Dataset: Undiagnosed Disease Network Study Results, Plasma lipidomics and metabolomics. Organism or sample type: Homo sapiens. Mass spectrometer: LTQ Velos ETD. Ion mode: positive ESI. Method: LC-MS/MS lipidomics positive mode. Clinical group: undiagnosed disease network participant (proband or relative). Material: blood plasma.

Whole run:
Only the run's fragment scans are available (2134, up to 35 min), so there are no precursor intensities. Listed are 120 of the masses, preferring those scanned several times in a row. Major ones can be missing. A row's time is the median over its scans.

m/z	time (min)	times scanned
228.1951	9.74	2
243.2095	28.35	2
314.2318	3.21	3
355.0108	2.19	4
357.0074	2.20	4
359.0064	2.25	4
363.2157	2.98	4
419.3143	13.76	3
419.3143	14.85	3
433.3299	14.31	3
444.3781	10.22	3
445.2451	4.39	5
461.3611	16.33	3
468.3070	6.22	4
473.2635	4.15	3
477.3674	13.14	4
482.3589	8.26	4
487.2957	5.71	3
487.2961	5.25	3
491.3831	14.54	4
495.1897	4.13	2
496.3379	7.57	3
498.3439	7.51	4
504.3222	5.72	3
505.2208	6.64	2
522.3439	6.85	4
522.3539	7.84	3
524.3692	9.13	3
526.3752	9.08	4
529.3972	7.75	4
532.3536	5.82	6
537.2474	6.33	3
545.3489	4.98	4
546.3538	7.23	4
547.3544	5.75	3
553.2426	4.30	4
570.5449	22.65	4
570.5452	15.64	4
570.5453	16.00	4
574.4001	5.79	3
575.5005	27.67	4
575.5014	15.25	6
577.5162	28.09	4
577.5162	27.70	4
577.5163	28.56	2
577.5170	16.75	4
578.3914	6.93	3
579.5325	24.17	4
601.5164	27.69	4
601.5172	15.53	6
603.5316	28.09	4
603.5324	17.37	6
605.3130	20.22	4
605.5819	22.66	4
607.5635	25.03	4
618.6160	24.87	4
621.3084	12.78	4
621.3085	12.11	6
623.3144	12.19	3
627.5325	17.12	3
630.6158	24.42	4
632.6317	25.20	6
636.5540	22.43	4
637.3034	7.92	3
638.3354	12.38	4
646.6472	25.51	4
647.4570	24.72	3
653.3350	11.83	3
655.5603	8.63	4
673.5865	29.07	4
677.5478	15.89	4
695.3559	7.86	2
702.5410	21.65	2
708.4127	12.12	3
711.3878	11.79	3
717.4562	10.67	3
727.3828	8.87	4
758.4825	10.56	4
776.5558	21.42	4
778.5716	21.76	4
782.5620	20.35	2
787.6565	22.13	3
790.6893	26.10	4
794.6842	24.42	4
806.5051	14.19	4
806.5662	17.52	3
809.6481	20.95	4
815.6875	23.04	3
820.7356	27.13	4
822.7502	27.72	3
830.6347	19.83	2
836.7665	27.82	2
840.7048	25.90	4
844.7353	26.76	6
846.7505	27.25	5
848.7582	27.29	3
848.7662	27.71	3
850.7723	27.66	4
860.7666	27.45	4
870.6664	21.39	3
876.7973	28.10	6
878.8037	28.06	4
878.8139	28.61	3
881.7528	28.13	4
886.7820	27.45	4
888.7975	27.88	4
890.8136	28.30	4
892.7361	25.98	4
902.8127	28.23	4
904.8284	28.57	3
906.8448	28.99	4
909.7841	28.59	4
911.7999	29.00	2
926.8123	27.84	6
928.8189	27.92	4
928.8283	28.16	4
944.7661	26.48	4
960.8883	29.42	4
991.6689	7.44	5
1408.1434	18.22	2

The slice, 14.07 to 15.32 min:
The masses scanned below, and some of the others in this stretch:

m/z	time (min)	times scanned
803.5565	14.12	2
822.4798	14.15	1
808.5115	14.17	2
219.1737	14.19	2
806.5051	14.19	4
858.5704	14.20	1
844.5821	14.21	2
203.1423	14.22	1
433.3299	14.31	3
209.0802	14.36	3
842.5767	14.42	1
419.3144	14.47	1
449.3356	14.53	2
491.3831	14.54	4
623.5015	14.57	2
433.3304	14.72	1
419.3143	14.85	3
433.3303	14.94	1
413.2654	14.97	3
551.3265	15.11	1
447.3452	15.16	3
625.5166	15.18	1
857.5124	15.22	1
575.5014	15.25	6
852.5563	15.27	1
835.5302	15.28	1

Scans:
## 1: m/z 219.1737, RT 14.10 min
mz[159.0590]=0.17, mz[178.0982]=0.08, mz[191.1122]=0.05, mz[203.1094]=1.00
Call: Tentative composition C15H23O+. Much of the strong signal is not assigned to this ion.

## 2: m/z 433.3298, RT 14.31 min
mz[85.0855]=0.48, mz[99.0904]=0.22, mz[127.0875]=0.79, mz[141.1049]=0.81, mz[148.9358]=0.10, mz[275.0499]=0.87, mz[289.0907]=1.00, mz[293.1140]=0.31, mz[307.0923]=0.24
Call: Tentative composition C27H45O4+. A better scan would help confirm this. Much of the strong signal is not assigned to this ion.

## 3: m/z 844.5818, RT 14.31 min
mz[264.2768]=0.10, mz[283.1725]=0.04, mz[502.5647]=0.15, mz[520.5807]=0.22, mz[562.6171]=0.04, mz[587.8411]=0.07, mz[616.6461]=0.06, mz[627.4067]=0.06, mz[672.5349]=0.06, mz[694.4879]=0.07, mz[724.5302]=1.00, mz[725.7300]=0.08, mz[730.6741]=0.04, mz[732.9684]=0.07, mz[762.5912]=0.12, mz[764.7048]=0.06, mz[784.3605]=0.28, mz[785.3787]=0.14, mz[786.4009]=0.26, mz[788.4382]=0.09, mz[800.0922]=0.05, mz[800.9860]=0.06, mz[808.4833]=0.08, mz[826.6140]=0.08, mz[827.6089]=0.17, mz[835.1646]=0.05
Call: Likely formula C49H82NO8P ([M+H]+, ion C49H83NO8P+).
Annotated peaks: 724.5302 = C48H70NO4+; 672.5349 = C45H70NO3+; 520.5807 = C36H74N+

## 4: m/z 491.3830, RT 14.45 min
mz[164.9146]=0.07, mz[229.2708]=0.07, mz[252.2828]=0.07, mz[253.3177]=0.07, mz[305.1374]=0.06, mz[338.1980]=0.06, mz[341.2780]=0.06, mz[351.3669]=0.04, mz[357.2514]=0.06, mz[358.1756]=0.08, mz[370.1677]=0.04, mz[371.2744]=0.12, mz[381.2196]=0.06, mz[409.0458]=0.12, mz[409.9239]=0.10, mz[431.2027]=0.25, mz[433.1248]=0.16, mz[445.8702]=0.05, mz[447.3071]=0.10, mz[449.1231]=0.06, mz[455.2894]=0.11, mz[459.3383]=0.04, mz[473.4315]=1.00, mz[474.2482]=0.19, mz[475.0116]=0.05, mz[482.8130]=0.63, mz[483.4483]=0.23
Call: Tentative composition C29H51N2O4+. A better scan would help confirm this. Much of the strong signal is not assigned to this ion.

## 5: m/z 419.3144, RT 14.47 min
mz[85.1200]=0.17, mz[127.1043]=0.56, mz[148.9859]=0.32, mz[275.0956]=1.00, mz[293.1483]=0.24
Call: Tentative composition C26H43O4+. A better scan would help confirm this. Much of the strong signal is not assigned to this ion.

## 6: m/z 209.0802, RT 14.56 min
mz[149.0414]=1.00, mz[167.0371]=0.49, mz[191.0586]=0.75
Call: Tentative composition C11H13O4+. A better scan would help confirm this. Much of the strong signal is not assigned to this ion.

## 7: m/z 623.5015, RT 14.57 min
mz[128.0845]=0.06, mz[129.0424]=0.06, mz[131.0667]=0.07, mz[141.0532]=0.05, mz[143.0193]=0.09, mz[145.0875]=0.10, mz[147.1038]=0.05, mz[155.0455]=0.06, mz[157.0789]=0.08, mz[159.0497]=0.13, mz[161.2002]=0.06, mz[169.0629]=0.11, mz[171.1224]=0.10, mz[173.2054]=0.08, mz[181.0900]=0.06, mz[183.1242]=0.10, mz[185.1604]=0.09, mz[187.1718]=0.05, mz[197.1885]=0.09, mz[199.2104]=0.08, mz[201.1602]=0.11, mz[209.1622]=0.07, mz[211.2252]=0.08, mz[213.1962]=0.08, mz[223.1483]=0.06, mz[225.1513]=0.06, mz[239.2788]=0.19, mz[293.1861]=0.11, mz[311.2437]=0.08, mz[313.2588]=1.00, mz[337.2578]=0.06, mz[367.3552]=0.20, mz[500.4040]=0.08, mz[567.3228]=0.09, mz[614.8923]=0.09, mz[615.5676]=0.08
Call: The ion is C41H67O4+. A better scan would help confirm this. Much of the strong signal is not assigned to this ion.

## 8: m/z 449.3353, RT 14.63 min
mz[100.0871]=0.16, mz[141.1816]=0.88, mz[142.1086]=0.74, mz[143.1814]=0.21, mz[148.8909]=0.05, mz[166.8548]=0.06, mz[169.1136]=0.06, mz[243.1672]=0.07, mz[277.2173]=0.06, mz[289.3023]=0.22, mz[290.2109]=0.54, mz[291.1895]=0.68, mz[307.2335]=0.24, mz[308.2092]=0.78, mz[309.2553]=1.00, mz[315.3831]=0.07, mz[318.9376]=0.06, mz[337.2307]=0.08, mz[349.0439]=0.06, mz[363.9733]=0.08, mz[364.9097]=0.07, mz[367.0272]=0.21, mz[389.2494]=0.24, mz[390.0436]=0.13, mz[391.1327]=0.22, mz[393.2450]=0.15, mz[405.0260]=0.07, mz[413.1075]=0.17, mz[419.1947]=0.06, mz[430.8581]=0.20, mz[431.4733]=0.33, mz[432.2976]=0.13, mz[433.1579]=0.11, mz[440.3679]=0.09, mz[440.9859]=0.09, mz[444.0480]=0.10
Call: Tentative composition C26H45N2O4+.

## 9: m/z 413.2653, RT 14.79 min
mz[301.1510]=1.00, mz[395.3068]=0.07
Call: Tentative composition C24H38NaO4+. A better scan would help confirm this.

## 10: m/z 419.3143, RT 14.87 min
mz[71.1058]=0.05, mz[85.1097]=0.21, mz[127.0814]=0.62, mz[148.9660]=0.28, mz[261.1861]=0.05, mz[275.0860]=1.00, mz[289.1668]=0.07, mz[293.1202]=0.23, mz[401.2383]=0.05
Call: The ion is C26H43O4+. A better scan would help confirm this. Much of the strong signal is not assigned to this ion.

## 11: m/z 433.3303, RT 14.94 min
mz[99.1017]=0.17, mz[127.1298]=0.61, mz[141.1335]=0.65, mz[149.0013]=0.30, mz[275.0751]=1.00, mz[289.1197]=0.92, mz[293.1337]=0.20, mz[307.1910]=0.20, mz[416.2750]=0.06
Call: Tentative composition C27H45O4+. A better scan would help confirm this. Much of the strong signal is not assigned to this ion.

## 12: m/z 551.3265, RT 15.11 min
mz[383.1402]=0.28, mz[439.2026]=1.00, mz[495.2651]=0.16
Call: Tentatively bis(2,4-ditert-butylphenyl) phenyl phosphate, CC(C)(C)c1ccc(OP(=O)(Oc2ccccc2)Oc2ccc(C(C)(C)C)cc2C(C)(C)C)c(C(C)(C)C)c1 (C34H47O4P, [M+H]+).
Possible structures for C34H47O4P [M+H]+ (probability): bis(2,4-ditert-butylphenyl) phenyl phosphate, CC(C)(C)c1ccc(OP(=O)(Oc2ccccc2)Oc2ccc(C(C)(C)C)cc2C(C)(C)C)c(C(C)(C)C)c1, p=0.55; other, p=0.45
Annotated peaks: 495.2651 = C30H40O4P+ (loss of C4H8); 439.2026 = C26H32O4P+; 383.1402 = C22H24O4P+

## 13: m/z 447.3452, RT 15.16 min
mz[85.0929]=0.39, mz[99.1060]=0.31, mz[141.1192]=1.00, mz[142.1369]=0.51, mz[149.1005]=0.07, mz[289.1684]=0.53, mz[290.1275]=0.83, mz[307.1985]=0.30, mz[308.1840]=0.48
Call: Tentative composition C28H47O4+. A better scan would help confirm this. Much of the strong signal is not assigned to this ion.

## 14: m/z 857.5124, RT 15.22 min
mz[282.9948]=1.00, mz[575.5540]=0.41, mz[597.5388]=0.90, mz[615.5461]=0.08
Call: Tentative composition C43H79NaO13P+. A better scan would help confirm this.

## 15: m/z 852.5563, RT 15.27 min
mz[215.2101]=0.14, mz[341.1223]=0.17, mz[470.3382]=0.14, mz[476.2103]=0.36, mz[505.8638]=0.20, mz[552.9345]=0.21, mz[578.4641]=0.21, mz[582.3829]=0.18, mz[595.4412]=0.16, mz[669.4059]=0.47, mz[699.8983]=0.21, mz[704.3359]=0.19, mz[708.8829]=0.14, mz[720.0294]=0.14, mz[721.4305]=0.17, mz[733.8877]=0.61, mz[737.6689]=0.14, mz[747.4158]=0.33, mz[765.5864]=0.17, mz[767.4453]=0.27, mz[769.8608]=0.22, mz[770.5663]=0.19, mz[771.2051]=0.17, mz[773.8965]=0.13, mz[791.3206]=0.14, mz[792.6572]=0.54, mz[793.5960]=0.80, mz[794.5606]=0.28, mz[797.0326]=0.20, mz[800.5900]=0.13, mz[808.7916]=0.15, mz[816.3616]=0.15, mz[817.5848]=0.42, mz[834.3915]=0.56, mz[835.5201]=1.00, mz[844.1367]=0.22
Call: Tentative composition C43H83NO13P+. Another ion of the same compound would help confirm this.

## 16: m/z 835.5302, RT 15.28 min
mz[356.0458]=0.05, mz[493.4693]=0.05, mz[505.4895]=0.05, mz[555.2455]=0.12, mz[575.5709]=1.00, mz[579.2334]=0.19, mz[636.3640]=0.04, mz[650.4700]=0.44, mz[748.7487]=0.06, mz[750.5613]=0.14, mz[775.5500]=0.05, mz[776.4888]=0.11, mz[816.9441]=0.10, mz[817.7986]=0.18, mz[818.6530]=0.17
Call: Tentative composition C43H80O13P+. A better scan would help confirm this.

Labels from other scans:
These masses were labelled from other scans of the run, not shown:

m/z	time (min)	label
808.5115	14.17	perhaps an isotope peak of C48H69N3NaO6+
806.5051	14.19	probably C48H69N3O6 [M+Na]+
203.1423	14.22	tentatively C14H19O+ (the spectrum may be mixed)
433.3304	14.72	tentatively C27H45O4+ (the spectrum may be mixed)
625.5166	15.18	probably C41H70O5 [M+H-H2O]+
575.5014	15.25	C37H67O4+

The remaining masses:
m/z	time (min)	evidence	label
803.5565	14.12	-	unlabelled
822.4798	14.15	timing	probably [M+K]+ of the molecule that gives 806.5051 (C48H69N3O6)
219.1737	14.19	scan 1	tentatively C15H23O+ (the spectrum may be mixed)
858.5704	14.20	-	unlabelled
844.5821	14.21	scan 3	probably C49H82NO8P [M+H]+
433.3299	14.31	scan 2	tentatively C27H45O4+ (the spectrum may be mixed)
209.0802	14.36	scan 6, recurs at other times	tentatively C11H13O4+ (the spectrum may be mixed) (perhaps background, or a peak's tail)
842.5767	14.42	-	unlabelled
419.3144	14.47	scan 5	tentatively C26H43O4+ (the spectrum may be mixed)
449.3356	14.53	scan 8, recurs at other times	tentatively C26H45N2O4+ (perhaps background, or a peak's tail)
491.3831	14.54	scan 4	tentatively C29H51N2O4+ (the spectrum may be mixed)
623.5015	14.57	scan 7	probably C41H67O4+ (the spectrum may be mixed)
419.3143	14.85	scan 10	probably C26H43O4+ (the spectrum may be mixed)
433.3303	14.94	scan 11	tentatively C27H45O4+ (the spectrum may be mixed)
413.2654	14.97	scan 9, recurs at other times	tentatively C24H38NaO4+ (perhaps background, or a peak's tail)
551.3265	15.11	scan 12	tentatively bis(2,4-ditert-butylphenyl) phenyl phosphate, C34H47O4P [M+H]+, usually a lab contaminant
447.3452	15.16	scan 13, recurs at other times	tentatively C28H47O4+ (the spectrum may be mixed) (perhaps background, or a peak's tail)
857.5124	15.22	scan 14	tentatively C43H79NaO13P+
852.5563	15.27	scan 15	tentatively C43H83NO13P+
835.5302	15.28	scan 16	tentatively C43H80O13P+

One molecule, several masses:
- At 14.19 min, 2 masses probably come from one molecule, C48H69N3O6: 806.5051 [M+Na]+ and 822.4798 [M+K]+.